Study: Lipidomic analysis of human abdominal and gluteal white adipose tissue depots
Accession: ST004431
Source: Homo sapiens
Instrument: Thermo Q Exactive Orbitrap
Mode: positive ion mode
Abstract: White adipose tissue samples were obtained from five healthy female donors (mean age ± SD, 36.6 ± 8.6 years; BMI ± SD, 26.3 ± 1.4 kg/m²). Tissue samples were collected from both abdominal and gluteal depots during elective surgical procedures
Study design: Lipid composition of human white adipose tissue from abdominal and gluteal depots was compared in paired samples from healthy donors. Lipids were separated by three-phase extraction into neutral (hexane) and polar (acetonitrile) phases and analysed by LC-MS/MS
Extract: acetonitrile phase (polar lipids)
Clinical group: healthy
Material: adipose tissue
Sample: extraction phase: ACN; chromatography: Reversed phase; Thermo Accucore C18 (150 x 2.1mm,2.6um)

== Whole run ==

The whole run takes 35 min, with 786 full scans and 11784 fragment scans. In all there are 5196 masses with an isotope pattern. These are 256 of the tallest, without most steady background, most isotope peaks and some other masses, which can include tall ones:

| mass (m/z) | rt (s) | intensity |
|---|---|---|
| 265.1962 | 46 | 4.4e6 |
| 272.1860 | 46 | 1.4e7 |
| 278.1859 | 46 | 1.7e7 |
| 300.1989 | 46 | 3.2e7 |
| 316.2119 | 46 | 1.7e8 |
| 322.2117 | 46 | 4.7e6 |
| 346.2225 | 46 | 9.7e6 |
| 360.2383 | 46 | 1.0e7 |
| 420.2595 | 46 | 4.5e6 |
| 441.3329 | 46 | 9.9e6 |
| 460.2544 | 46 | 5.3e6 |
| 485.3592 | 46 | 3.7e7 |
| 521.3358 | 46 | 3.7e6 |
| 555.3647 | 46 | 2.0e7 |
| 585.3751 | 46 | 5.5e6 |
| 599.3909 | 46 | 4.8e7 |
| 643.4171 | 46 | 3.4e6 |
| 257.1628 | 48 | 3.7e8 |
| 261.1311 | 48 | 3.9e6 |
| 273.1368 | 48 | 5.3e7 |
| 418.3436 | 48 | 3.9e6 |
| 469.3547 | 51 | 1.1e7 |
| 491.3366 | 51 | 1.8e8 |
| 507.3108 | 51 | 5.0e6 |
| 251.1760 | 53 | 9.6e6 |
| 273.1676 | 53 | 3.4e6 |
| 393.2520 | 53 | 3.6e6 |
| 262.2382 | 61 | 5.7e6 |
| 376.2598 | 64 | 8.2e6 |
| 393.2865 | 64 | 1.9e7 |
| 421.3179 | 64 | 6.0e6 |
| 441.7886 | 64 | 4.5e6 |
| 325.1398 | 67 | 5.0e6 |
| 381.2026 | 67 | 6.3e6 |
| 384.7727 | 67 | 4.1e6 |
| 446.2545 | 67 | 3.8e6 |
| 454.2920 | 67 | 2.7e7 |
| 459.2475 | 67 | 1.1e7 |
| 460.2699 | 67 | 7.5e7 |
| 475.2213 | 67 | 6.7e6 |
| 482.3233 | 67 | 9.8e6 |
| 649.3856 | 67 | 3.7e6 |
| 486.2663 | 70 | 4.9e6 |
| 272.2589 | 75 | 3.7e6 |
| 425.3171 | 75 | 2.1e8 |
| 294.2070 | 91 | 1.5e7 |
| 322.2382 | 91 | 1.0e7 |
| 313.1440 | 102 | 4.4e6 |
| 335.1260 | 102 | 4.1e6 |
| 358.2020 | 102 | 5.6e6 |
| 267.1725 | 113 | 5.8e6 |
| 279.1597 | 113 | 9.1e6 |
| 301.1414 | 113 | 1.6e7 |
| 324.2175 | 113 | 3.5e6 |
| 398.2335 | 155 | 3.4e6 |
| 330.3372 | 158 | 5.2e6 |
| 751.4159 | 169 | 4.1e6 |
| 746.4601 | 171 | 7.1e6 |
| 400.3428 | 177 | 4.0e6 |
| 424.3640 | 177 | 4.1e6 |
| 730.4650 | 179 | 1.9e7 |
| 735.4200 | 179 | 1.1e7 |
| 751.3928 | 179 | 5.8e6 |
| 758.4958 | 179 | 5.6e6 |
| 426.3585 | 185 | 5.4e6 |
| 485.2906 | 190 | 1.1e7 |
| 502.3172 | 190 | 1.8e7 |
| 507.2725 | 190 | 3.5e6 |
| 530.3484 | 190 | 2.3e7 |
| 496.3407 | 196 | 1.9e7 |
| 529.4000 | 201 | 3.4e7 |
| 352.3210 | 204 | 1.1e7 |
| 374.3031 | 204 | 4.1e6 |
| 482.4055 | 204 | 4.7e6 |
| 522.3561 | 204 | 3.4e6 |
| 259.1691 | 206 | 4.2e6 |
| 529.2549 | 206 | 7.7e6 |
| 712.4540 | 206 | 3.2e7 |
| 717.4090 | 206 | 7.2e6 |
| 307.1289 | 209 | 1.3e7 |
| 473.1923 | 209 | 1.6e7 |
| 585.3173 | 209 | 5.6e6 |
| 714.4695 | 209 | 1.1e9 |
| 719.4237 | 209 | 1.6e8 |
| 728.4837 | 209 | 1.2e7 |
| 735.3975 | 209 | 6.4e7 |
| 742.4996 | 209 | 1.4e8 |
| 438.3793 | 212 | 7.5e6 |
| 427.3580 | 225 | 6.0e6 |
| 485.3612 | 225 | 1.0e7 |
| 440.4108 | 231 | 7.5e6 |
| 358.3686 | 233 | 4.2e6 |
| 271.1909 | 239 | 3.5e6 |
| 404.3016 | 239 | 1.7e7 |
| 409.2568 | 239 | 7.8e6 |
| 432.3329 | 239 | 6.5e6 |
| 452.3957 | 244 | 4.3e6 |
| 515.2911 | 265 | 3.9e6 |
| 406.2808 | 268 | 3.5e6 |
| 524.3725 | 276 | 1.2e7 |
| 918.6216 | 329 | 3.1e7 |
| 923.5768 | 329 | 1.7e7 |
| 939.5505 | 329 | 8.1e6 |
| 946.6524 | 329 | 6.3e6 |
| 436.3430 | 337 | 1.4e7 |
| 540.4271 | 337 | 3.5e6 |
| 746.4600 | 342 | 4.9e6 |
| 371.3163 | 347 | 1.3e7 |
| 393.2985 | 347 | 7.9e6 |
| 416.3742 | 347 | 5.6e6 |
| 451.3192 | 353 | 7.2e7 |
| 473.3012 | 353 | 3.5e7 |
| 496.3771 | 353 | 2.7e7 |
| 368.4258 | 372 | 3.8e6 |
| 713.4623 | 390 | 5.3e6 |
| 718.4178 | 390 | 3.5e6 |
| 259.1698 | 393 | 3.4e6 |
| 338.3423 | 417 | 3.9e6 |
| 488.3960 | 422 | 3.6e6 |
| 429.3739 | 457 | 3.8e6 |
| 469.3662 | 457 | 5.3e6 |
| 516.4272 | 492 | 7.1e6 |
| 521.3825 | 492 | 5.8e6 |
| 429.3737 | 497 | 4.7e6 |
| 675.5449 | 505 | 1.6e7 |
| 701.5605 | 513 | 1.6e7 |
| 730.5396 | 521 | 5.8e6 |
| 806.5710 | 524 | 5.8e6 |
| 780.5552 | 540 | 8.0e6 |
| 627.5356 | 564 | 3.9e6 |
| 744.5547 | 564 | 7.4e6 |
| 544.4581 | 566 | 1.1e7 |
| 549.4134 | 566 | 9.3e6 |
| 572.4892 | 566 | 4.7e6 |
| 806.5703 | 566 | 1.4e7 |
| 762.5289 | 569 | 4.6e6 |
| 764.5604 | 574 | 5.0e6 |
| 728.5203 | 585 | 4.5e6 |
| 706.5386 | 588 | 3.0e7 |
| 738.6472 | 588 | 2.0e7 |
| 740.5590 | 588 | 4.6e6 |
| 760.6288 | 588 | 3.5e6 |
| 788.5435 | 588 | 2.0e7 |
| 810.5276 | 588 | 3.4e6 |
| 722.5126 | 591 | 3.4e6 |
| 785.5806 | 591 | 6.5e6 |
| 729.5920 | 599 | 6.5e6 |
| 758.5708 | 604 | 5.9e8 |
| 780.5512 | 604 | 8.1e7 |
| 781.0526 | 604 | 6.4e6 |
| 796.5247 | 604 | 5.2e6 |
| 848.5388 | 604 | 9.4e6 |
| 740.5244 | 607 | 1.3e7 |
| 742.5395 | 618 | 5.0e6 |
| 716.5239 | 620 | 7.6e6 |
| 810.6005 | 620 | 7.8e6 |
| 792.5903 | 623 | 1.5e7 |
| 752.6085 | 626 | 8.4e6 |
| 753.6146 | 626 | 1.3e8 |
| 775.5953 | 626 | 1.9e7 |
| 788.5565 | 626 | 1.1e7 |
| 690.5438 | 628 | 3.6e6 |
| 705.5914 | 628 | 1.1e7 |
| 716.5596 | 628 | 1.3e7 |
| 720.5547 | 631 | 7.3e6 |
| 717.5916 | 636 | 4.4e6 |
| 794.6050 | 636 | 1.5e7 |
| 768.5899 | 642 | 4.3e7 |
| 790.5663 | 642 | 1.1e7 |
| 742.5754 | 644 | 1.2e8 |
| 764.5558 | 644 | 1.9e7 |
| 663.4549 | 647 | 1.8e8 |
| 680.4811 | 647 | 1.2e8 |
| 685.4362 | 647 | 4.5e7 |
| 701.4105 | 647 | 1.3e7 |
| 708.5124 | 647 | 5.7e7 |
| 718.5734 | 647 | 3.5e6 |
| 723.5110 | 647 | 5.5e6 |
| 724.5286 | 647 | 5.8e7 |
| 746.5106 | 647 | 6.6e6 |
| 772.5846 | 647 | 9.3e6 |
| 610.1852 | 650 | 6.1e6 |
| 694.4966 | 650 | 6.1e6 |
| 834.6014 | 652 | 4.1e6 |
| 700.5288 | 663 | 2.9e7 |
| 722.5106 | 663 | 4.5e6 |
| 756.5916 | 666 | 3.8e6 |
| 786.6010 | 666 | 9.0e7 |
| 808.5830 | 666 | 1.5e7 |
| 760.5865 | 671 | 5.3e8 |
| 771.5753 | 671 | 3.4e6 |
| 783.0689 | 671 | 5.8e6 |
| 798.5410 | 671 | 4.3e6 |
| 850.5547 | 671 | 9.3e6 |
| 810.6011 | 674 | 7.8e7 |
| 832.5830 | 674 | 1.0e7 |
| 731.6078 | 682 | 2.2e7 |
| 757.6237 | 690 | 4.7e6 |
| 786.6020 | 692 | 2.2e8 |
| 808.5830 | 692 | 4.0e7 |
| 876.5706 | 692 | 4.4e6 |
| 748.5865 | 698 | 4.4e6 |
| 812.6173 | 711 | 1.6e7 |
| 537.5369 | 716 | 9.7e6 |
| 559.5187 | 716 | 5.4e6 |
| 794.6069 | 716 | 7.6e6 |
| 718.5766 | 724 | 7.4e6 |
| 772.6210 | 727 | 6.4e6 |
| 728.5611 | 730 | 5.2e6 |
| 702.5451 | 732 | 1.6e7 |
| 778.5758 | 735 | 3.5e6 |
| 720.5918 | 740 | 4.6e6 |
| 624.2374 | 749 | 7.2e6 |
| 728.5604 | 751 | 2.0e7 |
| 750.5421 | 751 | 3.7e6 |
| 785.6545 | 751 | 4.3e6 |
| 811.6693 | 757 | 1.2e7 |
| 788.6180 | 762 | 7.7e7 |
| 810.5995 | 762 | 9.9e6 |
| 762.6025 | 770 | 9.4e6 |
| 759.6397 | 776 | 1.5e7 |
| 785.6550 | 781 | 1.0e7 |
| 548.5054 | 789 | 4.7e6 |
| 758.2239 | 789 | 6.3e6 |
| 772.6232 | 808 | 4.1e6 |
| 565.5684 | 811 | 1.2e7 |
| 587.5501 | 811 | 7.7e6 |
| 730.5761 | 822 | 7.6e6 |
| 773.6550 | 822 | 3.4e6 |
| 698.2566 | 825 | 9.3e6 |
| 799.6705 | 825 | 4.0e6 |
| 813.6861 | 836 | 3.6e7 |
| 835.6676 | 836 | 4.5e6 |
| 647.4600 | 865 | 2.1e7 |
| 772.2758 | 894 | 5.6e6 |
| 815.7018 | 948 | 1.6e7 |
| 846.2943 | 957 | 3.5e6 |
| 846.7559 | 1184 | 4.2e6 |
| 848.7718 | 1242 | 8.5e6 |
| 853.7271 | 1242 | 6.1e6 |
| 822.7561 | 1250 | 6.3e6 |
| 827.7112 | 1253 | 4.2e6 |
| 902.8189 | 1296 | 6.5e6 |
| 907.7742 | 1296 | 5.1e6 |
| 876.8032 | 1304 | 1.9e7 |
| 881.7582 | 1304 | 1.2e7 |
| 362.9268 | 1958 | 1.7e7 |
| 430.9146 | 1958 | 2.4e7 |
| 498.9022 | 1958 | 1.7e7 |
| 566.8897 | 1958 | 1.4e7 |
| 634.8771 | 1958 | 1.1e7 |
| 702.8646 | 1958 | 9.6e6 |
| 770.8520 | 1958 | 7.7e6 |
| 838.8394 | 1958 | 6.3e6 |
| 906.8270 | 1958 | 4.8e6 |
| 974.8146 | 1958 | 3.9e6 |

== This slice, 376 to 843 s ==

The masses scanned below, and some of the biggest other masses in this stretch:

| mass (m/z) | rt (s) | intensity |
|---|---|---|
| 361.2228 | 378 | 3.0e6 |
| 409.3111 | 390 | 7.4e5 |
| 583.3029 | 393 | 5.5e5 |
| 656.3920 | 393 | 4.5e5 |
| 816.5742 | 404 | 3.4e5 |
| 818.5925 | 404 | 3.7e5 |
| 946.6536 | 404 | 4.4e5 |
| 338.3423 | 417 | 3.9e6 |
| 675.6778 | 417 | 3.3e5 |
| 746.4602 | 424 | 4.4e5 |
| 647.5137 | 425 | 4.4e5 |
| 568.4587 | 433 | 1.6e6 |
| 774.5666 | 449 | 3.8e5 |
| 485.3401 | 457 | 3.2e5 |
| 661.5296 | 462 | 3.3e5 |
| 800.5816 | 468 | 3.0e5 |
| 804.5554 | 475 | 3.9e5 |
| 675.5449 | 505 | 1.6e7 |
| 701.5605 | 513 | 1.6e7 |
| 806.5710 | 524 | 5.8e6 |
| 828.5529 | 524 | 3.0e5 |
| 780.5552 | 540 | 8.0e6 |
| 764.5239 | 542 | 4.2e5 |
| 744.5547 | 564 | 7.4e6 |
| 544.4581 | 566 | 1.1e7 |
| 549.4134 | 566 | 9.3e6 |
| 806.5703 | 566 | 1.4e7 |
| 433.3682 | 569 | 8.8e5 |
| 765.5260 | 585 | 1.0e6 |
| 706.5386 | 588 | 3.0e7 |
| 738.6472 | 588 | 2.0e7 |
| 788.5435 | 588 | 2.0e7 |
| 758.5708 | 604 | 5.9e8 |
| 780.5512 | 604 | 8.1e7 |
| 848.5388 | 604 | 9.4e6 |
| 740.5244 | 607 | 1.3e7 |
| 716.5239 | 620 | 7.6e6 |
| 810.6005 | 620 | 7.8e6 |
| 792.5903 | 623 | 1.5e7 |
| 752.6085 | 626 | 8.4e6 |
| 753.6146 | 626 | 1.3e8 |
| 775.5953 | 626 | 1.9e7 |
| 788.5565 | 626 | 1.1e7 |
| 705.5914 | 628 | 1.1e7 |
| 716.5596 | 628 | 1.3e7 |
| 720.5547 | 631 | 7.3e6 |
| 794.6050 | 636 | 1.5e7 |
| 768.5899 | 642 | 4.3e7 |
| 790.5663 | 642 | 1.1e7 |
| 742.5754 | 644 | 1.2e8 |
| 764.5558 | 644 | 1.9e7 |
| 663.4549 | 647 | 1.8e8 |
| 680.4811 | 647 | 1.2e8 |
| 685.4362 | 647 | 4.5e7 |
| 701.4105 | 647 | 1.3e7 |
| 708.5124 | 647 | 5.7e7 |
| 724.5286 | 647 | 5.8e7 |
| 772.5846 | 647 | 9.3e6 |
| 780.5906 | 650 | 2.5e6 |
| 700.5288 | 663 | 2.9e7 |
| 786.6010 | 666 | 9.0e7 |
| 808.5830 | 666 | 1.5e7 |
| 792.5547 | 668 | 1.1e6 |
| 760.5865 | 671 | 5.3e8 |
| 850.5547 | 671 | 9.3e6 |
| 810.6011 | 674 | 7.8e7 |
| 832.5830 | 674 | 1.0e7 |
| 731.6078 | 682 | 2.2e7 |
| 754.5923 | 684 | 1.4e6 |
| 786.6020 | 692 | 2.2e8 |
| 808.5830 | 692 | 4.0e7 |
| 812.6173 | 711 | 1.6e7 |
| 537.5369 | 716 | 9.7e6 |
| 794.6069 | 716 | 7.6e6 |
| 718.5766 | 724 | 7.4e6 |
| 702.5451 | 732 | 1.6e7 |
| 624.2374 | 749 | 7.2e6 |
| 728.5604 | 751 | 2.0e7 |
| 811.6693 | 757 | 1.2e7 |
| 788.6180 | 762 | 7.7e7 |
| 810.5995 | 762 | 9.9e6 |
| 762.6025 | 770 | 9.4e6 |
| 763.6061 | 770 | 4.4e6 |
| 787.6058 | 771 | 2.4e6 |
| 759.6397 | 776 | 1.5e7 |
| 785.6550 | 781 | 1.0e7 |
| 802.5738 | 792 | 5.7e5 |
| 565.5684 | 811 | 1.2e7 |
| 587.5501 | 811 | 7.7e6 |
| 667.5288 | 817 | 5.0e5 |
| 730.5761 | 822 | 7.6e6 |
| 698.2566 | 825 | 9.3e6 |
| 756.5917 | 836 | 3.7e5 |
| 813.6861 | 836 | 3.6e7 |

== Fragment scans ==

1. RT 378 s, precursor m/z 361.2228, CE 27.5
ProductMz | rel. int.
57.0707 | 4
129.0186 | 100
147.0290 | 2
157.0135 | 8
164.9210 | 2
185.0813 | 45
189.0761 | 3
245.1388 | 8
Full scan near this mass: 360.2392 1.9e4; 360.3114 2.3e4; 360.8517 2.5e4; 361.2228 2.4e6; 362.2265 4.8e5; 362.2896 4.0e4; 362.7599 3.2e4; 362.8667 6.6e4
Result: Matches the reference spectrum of Tributyl citrate. Formula C18H32O7, ion [M+H]+, structure CCCCOC(=O)CC(O)(CC(=O)OCCCC)C(=O)OCCCC.
Fragment ions: 57.0707: C4H9+ from *CCCC; 129.0186: C5H5O4+; 157.0135: C6H5O5+; 185.0813: C9H13O4+ loss of C9H20O3

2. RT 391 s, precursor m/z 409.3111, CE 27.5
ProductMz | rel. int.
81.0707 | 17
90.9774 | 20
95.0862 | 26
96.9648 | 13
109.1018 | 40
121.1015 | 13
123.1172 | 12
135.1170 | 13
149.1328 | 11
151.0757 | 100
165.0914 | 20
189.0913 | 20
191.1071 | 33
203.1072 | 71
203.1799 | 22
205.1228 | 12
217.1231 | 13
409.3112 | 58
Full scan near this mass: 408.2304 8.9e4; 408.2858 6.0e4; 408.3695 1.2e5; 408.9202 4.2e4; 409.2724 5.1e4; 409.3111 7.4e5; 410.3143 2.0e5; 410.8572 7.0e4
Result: Composition C28H41O2+; not identified further.
Fragment ions: 81.0707: C6H9+; 95.0862: C7H11+; 109.1018: C8H13+; 121.1015: C9H13+; 123.1172: C9H15+; 135.1170: C10H15+; 149.1328: C11H17+; 151.0757: C9H11O2+; 165.0914: C10H13O2+; 189.0913: C12H13O2+; 191.1071: C12H15O2+; 203.1072: C13H15O2+; 203.1799: C15H23+; 205.1228: C13H17O2+; 217.1231: C14H17O2+ loss of C14H24; 409.3112: C28H41O2+ precursor
Possible structures for C28H42O3 [M+H-H2O]+ (probability): 13'-Hydroxy-gamma-tocotrienol, CC(=CCCC(C)=CCCC(C)=CCCC1(C)CCc2cc(O)c(C)c(C)c2O1)CO, p=0.12; other, p=0.88

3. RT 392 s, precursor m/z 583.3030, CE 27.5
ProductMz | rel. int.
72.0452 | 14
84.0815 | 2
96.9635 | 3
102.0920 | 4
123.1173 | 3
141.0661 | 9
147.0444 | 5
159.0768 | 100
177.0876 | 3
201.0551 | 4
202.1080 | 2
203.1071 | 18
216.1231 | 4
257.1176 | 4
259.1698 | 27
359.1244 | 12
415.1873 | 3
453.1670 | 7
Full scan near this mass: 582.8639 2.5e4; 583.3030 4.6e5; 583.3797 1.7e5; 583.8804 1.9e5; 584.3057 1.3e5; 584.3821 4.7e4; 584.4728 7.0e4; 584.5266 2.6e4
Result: Formula candidates: C32H43N2O8+, score 0.53. Assuming C32H43N2O8+: fragment formulas: 453.1670 C24H25N2O7+, 359.1244 C18H19N2O6+, 259.1698 C17H23O2+, 257.1176 C16H17O3+, 216.1231 C10H18NO4+, 203.1071 C13H15O2+, 159.0768 C6H11N2O3+, 147.0444 C9H7O2+, 141.0661 C6H9N2O2+, 72.0452 C3H6NO+. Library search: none.

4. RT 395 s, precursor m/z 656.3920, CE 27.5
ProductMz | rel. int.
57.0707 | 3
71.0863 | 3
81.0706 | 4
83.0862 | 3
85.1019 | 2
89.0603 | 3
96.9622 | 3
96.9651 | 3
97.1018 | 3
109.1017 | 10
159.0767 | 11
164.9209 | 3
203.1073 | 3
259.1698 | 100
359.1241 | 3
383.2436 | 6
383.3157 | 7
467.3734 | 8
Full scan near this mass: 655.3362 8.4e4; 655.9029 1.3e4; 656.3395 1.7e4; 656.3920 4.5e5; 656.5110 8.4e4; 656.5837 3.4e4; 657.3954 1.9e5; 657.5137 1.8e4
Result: By mass alone: 159.0767 C6H11N2O3+, 109.1017 C8H13+. Formula candidates: C36H54N3O8+, score 0.41. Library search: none.

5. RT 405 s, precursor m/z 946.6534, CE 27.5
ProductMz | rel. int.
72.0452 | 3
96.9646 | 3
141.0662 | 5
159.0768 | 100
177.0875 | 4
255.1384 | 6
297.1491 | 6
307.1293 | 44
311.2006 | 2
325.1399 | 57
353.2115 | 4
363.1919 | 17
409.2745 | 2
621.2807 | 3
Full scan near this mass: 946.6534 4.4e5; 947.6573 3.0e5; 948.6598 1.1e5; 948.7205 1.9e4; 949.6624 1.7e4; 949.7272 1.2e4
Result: By mass alone: 159.0768 C6H11N2O3+, 141.0662 C6H9N2O2+. No formula scored well. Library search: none.

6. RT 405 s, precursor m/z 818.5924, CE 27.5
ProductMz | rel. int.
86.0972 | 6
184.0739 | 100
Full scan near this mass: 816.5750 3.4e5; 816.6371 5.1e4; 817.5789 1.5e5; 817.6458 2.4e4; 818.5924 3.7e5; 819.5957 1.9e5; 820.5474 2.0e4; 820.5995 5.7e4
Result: Probably PC 36:2;O2, C44H84NO10P, as [M+H]+.
Fragment ions: 86.0972: C5H12N+; 184.0739: C5H15NO4P+

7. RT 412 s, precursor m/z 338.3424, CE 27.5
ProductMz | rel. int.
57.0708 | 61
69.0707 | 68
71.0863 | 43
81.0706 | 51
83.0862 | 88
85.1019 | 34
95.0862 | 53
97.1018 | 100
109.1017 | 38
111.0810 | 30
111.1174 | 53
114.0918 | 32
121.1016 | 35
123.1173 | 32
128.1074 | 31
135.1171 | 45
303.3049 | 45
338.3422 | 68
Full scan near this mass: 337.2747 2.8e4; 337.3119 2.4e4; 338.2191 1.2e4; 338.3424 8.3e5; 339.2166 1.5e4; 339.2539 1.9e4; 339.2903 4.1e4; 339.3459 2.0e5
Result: Composition C22H44NO+; not identified further. Possibly formed in the source.
Fragment ions: 57.0708: C4H9+; 69.0707: C5H9+; 71.0863: C5H11+; 81.0706: C6H9+; 83.0862: C6H11+; 85.1019: C6H13+; 95.0862: C7H11+; 97.1018: C7H13+; 109.1017: C8H13+; 111.0810: C7H11O+; 111.1174: C8H15+; 114.0918: C6H12NO+; 121.1016: C9H13+; 123.1173: C9H15+; 128.1074: C7H14NO+; 135.1171: C10H15+; 303.3049: C22H39+ loss of H2O + NH3; 338.3422: C22H44NO+ precursor

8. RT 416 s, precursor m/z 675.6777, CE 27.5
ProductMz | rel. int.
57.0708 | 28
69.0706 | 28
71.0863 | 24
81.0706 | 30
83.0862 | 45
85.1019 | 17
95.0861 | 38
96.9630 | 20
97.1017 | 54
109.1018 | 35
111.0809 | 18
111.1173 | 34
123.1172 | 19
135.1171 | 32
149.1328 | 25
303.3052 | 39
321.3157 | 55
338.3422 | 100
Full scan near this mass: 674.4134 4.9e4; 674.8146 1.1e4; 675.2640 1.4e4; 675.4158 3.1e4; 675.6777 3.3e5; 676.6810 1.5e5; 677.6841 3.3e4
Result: Composition C44H87N2O2+; not identified further.
Fragment ions: 57.0708: C4H9+; 69.0706: C5H9+; 71.0863: C5H11+; 81.0706: C6H9+; 83.0862: C6H11+; 85.1019: C6H13+; 95.0861: C7H11+; 97.1017: C7H13+; 109.1018: C8H13+; 111.0809: C7H11O+; 111.1173: C8H15+; 123.1172: C9H15+; 135.1171: C10H15+; 149.1328: C11H17+; 303.3052: C22H39+; 321.3157: C22H41O+; 338.3422: C22H44NO+

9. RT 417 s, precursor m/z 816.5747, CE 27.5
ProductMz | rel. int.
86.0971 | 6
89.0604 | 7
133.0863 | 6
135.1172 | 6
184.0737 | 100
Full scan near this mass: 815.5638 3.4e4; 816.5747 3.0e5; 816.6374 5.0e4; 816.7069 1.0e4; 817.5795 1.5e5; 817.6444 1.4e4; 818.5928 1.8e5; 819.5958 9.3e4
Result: Probably PC 36:3;O2, C44H82NO10P, as [M+H]+.
Fragment ions: 86.0971: C5H12N+; 135.1172: C10H15+; 184.0737: C5H15NO4P+

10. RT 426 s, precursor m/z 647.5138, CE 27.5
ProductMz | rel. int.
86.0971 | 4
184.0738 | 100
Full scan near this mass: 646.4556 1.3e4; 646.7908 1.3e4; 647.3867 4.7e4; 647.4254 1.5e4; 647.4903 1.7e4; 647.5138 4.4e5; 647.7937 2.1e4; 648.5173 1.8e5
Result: Lipid: SM 30:1;O2 (C35H71N2O6P, [M+H]+).
Fragment ions: 86.0971: C5H12N+; 184.0738: C5H15NO4P+

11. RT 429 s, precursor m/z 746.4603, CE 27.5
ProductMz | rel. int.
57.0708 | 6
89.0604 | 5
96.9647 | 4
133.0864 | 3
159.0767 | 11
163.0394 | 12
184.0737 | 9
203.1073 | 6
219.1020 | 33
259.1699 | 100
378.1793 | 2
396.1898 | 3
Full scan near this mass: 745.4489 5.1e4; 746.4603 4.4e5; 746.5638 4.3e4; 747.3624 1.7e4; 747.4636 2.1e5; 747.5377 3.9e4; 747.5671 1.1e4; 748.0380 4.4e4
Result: By mass alone: 159.0767 C6H11N2O3+, 89.0604 C4H9O2+. Formula candidates: C40H64N3O10+, score 0.21. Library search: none.

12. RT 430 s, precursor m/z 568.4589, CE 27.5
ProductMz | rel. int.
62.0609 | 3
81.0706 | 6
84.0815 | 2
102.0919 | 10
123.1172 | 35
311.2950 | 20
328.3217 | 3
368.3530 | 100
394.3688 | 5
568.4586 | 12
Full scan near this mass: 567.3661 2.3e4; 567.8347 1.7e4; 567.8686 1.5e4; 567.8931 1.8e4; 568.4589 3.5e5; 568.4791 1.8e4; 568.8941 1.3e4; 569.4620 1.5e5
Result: Likely formula C33H61NO6 ([M+H]+, ion C33H62NO6+).
Fragment ions: 81.0706: C6H9+; 102.0919: C5H12NO+; 123.1172: C9H15+; 311.2950: C20H39O2+; 368.3530: C23H46NO2+; 394.3688: C25H48NO2+ loss of C8H14O4; 568.4586: C33H62NO6+ precursor
Possible structures for C33H61NO6 [M+H]+ (probability): CCCCCCCCCCCCCCCCCC(=O)OCCN1C(C)(C)CC(OC(=O)CCC(=O)O)CC1(C)C (in silico), p=0.22; other, p=0.78

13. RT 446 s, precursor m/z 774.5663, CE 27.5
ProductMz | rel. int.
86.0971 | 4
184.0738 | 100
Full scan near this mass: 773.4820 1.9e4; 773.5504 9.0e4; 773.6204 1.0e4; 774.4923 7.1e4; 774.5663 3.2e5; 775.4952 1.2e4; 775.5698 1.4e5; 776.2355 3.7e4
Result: Probably PC 34:2;O, C42H80NO9P, as [M+H]+.
Fragment ions: 86.0971: C5H12N+; 184.0738: C5H15NO4P+

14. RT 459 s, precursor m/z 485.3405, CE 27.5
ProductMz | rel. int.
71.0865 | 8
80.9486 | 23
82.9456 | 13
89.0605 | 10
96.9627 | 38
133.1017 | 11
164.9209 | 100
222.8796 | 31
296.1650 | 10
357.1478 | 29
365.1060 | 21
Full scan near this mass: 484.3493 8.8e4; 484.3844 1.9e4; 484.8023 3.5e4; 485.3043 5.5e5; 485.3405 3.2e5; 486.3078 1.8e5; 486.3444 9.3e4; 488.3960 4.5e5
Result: By mass alone: 133.1017 C10H13+, 89.0605 C4H9O2+. No formula scored well. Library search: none. The spectrum may be mixed.

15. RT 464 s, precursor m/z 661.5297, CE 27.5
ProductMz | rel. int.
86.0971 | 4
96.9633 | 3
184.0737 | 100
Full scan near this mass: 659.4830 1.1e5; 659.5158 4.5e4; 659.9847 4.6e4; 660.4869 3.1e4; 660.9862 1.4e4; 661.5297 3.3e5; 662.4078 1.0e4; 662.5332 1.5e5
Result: sphingomyelin; SM 31:1;O2; C36H73N2O6P; [M+H]+. Sum composition; the individual chains are not resolved.
Fragment ions: 86.0971: C5H12N+; 184.0737: C5H15NO4P+

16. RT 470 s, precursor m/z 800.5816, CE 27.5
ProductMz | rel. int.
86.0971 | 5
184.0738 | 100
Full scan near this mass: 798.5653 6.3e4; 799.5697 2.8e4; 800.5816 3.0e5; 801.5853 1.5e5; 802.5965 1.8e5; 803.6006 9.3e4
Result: Tentatively the lipid PC 36:3;O (C44H82NO9P, [M+H]+).
Fragment ions: 86.0971: C5H12N+; 184.0738: C5H15NO4P+

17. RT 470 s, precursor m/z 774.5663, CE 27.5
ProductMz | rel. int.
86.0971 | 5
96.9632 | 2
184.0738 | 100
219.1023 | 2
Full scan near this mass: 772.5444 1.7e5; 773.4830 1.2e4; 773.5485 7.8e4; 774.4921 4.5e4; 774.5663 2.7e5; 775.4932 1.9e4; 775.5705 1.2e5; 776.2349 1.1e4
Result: Composition C42H81NO9P+; not identified further.
Fragment ions: 86.0971: C5H12N+; 184.0738: C5H15NO4P+

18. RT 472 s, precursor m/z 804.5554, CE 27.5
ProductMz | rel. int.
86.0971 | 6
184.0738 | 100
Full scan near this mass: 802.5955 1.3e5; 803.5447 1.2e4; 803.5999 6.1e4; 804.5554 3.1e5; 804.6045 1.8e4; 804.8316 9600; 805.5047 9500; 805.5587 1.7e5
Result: Likely formula C46H78NO8P ([M+H]+, ion C46H79NO8P+).
Fragment ions: 86.0971: C5H12N+; 184.0738: C5H15NO4P+

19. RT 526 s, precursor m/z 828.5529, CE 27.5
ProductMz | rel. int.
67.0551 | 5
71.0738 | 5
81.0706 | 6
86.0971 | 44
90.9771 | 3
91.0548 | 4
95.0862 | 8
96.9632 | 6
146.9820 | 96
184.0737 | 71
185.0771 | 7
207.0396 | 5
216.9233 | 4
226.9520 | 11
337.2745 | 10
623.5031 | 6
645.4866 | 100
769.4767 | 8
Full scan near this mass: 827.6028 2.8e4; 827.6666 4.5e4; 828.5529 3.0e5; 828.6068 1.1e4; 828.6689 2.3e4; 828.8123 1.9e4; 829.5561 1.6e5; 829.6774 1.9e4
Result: Likely formula C46H80NO8P ([M+Na]+, ion C46H80NNaO8P+).
Fragment ions: 67.0551: C5H7+; 81.0706: C6H9+; 86.0971: C5H12N+; 95.0862: C7H11+; 146.9820: C2H5NaO4P+; 207.0396: C5H13NaO5P+; 337.2745: C21H37O3+

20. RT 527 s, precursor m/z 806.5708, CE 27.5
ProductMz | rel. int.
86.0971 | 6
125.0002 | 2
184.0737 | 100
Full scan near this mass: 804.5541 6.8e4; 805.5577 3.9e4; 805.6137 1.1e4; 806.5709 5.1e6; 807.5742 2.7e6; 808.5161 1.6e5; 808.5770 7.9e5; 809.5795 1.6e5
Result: Appears at about the same time as scan 19, and together they fit one molecule, C46H80NO8P, as [M+Na]+ there and [M+H]+ here. [M+H]+ of PC 38:6, C46H80NO8P.
Fragment ions: 86.0971: C5H12N+; 184.0737: C5H15NO4P+

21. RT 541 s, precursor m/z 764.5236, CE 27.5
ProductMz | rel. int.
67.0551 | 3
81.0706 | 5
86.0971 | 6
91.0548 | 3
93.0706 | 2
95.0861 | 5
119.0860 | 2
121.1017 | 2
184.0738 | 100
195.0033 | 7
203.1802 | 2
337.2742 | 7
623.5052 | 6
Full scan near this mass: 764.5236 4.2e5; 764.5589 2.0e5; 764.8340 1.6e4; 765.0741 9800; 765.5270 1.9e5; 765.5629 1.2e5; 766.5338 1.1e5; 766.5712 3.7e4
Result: Composition C43H75NO8P+; not identified further.
Fragment ions: 81.0706: C6H9+; 86.0971: C5H12N+; 95.0861: C7H11+; 184.0738: C5H15NO4P+; 337.2742: C21H37O3+; 623.5052: C41H67O4+ loss of C2H8NO4P

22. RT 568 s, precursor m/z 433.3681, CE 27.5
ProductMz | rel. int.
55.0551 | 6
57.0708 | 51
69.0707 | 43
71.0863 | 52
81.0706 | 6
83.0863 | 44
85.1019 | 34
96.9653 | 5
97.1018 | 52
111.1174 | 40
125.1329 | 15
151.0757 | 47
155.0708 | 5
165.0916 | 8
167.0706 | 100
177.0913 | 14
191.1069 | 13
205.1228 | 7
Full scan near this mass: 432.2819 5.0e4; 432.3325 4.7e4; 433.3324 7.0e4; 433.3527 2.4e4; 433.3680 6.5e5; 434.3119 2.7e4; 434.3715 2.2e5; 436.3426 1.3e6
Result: By mass alone: 165.0916 C10H13O2+, 155.0708 C8H11O3+, 125.1329 C9H17+, 111.1174 C8H15+, 97.1018 C7H13+, 85.1019 C6H13+, 83.0863 C6H11+, 81.0706 C6H9+. No formula scored well. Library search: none.

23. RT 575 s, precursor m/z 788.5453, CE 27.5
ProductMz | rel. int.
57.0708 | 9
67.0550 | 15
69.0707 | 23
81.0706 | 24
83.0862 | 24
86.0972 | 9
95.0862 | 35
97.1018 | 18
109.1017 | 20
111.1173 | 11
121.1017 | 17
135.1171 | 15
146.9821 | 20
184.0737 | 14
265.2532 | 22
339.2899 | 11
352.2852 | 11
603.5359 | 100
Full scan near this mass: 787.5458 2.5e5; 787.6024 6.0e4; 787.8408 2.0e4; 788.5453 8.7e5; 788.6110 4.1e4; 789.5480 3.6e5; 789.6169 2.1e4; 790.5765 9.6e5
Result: Likely formula C42H78NO10P ([M+H]+, ion C42H79NO10P+). Likely class: Glycerophospholipids.
Fragment ions: 57.0708: C4H9+; 67.0550: C5H7+; 69.0707: C5H9+; 81.0706: C6H9+; 83.0862: C6H11+; 86.0972: C5H12N+; 95.0862: C7H11+; 97.1018: C7H13+; 109.1017: C8H13+; 111.1173: C8H15+; 121.1017: C9H13+; 135.1171: C10H15+; 184.0737: C5H15NO4P+; 265.2532: C18H33O+; 339.2899: C21H39O3+; 352.2852: C21H38NO3+; 603.5359: C39H71O4+ loss of C3H8NO6P

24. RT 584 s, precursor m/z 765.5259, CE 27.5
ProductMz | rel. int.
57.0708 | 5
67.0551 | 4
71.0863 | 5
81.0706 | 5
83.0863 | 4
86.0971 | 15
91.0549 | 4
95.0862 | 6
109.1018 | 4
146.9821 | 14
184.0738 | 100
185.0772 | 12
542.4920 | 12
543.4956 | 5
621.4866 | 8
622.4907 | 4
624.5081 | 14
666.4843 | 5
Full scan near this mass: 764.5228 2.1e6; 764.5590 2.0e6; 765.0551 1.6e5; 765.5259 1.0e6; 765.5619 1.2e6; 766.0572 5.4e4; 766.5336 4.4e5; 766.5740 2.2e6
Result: Tentative composition C43H75NO8P+. Likely class: Glycerophospholipids. What was isolated is the M+1 isotope of that ion. The spectrum may be mixed.

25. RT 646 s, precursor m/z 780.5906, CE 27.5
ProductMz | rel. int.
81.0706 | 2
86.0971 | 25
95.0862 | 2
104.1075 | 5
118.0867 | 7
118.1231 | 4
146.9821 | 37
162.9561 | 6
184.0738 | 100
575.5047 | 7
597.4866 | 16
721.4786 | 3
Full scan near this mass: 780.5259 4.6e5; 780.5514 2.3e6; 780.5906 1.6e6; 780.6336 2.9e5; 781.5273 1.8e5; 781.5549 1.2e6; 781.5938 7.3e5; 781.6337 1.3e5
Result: Likely formula C45H82NO7P ([M+H]+, ion C45H83NO7P+). The spectrum may be mixed.
Fragment ions: 86.0971: C5H12N+; 104.1075: C5H14NO+; 118.0867: C5H12NO2+; 118.1231: C6H16NO+; 184.0738: C5H15NO4P+; 575.5047: C37H67O4+; 597.4866: C32H70O7P+ loss of C13H13N

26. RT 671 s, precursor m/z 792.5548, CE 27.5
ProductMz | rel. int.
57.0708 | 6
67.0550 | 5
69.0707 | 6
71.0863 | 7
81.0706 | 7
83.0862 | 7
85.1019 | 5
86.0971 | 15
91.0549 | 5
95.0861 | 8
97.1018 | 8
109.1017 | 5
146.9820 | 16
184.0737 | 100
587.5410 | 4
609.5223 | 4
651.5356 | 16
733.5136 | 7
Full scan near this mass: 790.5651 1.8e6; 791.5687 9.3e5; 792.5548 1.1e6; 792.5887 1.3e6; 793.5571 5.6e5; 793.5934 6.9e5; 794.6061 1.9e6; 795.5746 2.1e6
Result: Tentative composition C45H79NO8P+. The spectrum may be mixed.
Fragment ions: 57.0708: C4H9+; 67.0550: C5H7+; 69.0707: C5H9+; 71.0863: C5H11+; 81.0706: C6H9+; 83.0862: C6H11+; 85.1019: C6H13+; 86.0971: C5H12N+; 91.0549: C7H7+; 95.0861: C7H11+; 97.1018: C7H13+; 109.1017: C8H13+; 184.0737: C5H15NO4P+; 651.5356: C43H71O4+ loss of C2H8NO4P

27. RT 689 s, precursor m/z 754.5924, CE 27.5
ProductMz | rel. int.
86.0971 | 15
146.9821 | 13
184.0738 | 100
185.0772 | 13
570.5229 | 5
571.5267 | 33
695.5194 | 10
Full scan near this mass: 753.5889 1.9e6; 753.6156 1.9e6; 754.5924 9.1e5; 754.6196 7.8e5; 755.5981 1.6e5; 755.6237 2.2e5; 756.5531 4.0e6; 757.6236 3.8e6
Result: Tentative composition C41H83N2NaO6P+. What was isolated is the M+1 isotope of that ion.

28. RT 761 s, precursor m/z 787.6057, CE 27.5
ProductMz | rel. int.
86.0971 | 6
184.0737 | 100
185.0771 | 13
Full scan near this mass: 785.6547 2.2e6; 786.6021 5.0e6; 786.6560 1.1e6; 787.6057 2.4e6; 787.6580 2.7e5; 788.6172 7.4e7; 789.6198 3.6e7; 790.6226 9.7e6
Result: Composition C44H85NO8P+; not identified further. What was isolated is the M+1 isotope of that ion.

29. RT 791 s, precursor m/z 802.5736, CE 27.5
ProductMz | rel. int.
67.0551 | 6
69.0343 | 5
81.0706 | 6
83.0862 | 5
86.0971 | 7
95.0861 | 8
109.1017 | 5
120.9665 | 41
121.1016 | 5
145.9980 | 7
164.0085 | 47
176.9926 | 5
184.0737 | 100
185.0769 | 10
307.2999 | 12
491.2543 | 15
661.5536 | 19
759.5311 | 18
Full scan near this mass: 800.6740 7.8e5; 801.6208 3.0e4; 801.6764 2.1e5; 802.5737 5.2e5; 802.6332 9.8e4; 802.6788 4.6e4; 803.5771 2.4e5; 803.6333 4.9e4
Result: Tentative composition C45H82NNaO7P+. Likely class: Glycerophospholipids.
Fragment ions: 67.0551: C5H7+; 69.0343: C4H5O+; 81.0706: C6H9+; 83.0862: C6H11+; 86.0971: C5H12N+; 95.0861: C7H11+; 109.1017: C8H13+; 121.1016: C9H13+; 145.9980: C2H6NNaO3P+; 164.0085: C2H8NNaO4P+; 176.9926: C3H7NaO5P+; 307.2999: C21H39O+; 491.2543: C25H41NaO6P+; 661.5536: C43H74NaO3+ loss of C2H8NO4P; 759.5311: C43H77NaO7P+ loss of C2H5N

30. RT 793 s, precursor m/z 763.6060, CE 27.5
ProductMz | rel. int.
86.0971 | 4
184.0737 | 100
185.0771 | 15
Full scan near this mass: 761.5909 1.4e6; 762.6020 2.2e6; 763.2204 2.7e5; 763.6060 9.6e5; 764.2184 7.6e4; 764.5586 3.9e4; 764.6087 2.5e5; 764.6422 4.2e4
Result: Probably PC 34:0, C42H84NO8P, as [M+H]+. What was isolated is the M+1 isotope of that ion.

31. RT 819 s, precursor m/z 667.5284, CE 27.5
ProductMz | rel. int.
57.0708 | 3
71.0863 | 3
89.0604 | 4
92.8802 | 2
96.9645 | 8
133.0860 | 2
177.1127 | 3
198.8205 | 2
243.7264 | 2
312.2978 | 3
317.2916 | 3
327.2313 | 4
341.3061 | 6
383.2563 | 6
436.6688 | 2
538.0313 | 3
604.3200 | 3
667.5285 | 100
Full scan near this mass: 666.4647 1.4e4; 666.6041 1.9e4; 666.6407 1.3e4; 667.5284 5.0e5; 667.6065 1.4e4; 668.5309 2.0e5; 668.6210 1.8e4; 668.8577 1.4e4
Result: Composition C41H72NaO5+; not identified further. This scan alone may not settle the call.
Fragment ions: 57.0708: C4H9+; 71.0863: C5H11+; 327.2313: C20H32NaO2+; 341.3061: C21H41O3+; 383.2563: C23H36NaO3+; 667.5285: C41H72NaO5+ precursor

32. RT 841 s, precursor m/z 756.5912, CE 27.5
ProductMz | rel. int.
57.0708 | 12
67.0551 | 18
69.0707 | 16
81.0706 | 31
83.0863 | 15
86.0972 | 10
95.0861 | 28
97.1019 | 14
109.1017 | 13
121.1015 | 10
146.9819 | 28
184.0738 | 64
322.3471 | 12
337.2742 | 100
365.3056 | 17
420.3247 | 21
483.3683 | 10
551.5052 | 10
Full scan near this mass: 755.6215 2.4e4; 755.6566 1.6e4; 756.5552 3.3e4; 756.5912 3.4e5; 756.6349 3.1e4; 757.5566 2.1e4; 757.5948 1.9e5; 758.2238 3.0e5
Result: Composition C43H83NO7P+; not identified further. This scan alone may not settle the call.
Fragment ions: 57.0708: C4H9+; 67.0551: C5H7+; 69.0707: C5H9+; 81.0706: C6H9+; 83.0863: C6H11+; 86.0972: C5H12N+; 95.0861: C7H11+; 97.1019: C7H13+; 109.1017: C8H13+; 121.1015: C9H13+; 184.0738: C5H15NO4P+; 322.3471: C22H44N+; 337.2742: C21H37O3+; 365.3056: C23H41O3+; 420.3247: C22H47NO4P+; 551.5052: C35H67O4+

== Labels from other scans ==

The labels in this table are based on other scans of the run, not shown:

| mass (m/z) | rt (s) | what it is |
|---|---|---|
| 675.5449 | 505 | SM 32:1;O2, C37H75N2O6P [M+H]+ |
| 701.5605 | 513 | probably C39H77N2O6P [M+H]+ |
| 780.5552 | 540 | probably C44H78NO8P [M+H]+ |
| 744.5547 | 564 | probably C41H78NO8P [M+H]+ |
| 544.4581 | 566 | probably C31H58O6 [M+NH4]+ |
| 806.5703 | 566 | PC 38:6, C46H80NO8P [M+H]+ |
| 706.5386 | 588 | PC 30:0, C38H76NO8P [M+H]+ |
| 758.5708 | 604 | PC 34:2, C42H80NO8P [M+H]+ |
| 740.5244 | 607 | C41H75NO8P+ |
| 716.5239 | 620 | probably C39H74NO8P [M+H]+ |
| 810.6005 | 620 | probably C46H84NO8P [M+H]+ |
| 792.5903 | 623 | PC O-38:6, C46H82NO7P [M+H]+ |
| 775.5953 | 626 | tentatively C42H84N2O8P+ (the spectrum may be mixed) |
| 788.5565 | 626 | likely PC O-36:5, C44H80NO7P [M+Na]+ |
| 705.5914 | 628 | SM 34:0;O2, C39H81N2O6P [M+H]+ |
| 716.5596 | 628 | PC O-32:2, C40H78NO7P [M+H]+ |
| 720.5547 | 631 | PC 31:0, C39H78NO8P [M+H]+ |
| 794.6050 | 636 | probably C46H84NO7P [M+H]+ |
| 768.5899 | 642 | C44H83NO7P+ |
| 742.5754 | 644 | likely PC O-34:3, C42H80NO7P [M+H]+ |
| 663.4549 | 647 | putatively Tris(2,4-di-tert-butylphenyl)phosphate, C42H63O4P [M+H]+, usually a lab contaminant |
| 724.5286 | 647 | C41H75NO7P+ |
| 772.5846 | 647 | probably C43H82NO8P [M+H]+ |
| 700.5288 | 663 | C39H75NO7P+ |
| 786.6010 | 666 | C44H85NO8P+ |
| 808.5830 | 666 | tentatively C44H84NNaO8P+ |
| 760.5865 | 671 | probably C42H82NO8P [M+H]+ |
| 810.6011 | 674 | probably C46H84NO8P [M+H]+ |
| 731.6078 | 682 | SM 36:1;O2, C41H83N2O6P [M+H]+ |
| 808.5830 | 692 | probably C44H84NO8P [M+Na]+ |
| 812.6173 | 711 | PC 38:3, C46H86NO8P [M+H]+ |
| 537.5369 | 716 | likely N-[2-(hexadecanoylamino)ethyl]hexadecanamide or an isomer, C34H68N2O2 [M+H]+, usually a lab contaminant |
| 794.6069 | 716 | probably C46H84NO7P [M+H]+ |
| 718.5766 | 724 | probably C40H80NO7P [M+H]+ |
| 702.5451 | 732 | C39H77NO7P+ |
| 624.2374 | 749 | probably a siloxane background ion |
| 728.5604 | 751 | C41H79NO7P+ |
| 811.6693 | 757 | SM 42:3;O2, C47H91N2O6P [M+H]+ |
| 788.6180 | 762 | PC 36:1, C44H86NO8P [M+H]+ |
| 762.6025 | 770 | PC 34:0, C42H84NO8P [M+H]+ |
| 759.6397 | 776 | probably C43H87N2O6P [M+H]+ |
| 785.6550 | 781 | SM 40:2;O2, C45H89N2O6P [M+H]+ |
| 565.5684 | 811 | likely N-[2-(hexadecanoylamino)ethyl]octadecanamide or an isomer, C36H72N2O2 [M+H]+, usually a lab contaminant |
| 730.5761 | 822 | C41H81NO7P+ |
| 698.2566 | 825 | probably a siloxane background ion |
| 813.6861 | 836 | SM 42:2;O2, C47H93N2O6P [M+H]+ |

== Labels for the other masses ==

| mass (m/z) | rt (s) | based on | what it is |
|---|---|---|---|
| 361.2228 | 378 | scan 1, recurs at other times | putatively Tributyl citrate, C18H32O7 [M+H]+, usually a lab contaminant (perhaps background, or a peak's tail) |
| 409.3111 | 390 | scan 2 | C28H41O2+ |
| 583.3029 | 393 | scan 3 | not assigned |
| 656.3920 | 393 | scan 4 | not assigned |
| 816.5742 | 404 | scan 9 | likely PC 36:3;O2, C44H82NO10P [M+H]+ |
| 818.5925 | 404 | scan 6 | likely PC 36:2;O2, C44H84NO10P [M+H]+ |
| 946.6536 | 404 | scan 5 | not assigned |
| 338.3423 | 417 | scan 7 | C22H44NO+ |
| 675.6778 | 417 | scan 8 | C44H87N2O2+ |
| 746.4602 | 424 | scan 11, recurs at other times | not assigned (perhaps background, or a peak's tail) |
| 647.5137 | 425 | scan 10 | SM 30:1;O2, C35H71N2O6P [M+H]+ |
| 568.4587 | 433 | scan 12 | probably C33H61NO6 [M+H]+ |
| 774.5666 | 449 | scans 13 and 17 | likely PC 34:2;O, C42H80NO9P [M+H]+ |
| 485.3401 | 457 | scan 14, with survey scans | probably an isotope peak of 483.3457 |
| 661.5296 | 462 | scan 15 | SM 31:1;O2, C36H73N2O6P [M+H]+ |
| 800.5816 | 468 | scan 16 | tentatively PC 36:3;O, C44H82NO9P [M+H]+ |
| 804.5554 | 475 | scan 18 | probably C46H78NO8P [M+H]+ |
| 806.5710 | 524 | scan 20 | PC 38:6, C46H80NO8P [M+H]+ |
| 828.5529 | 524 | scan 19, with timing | probably [M+Na]+ of the molecule that gives 806.5710 (PC 38:6) |
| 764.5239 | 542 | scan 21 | C43H75NO8P+ |
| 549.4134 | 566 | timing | probably [M+Na]+ of the molecule that gives 544.4581 (C31H58O6) |
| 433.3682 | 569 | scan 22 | not assigned |
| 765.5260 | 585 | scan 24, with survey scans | probably an isotope peak of 764.5229 |
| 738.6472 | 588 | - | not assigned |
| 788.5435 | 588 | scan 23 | probably C42H78NO10P [M+H]+ |
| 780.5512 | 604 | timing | probably [M+Na]+ of the molecule that gives 758.5708 (PC 34:2) |
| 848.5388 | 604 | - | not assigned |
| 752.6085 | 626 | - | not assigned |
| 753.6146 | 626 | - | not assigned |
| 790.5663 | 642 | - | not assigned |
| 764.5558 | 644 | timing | probably [M+Na]+ of the molecule that gives 742.5754 (likely PC O-34:3) |
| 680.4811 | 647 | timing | probably [M+NH4]+ of the molecule that gives 663.4549 (putatively Tris(2,4-di-tert-butylphenyl)phosphate), usually a lab contaminant |
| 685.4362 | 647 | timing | probably [M+Na]+ of the molecule that gives 663.4549 (putatively Tris(2,4-di-tert-butylphenyl)phosphate), usually a lab contaminant |
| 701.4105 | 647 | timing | probably [M+K]+ of the molecule that gives 663.4549 (putatively Tris(2,4-di-tert-butylphenyl)phosphate), usually a lab contaminant |
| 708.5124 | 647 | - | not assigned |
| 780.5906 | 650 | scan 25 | probably C45H82NO7P [M+H]+ (the spectrum may be mixed) |
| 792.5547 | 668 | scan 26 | tentatively C45H79NO8P+ (the spectrum may be mixed) |
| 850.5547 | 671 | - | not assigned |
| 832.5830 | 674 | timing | probably [M+Na]+ of the molecule that gives 810.6011 (C46H84NO8P) |
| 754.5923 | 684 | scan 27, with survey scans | probably an isotope peak of 753.5891 |
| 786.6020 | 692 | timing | probably [M+H]+ of the molecule that gives 808.5830 (C44H84NO8P) |
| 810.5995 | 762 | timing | probably [M+Na]+ of the molecule that gives 788.6180 (PC 36:1) |
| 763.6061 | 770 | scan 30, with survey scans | probably an isotope peak of 762.6025 |
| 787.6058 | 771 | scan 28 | perhaps an isotope peak of C44H85NO8P+ |
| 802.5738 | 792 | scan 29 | tentatively C45H82NNaO7P+ |
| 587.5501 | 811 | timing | probably [M+Na]+ of the molecule that gives 565.5684 (likely N-[2-(hexadecanoylamino)ethyl]octadecanamide or an isomer), usually a lab contaminant |
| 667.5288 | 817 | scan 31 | probably C41H72NaO5+ |
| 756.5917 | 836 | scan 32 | probably C43H83NO7P+ |

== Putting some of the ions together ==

- At 524 s, 2 masses probably come from one molecule, PC 38:6 (C46H80NO8P): 806.5710 [M+H]+ and 828.5529 [M+Na]+.
- At 566 s, 2 masses probably come from one molecule, C31H58O6: 544.4581 [M+NH4]+ and 549.4134 [M+Na]+.
- At 604 s, 2 masses probably come from one molecule, PC 34:2 (C42H80NO8P): 758.5708 [M+H]+ and 780.5512 [M+Na]+.
- At 644 s, 2 masses probably come from one molecule, likely PC O-34:3 (C42H80NO7P): 742.5754 [M+H]+ and 764.5558 [M+Na]+.
- At 647 s, 4 masses probably come from one molecule, putatively Tris(2,4-di-tert-butylphenyl)phosphate (C42H63O4P), usually a lab contaminant: 663.4549 [M+H]+, 685.4362 [M+Na]+, 680.4811 [M+NH4]+ and 701.4105 [M+K]+.
- At 674 s, 2 masses probably come from one molecule, C46H84NO8P: 810.6011 [M+H]+ and 832.5830 [M+Na]+.
- At 692 s, 2 masses probably come from one molecule, C44H84NO8P: 808.5830 [M+Na]+ and 786.6020 [M+H]+.
- At 762 s, 2 masses probably come from one molecule, PC 36:1 (C44H86NO8P): 788.6180 [M+H]+ and 810.5995 [M+Na]+.
- At 811 s, 2 masses probably come from one molecule, likely N-[2-(hexadecanoylamino)ethyl]octadecanamide or an isomer (C36H72N2O2), usually a lab contaminant: 565.5684 [M+H]+ and 587.5501 [M+Na]+.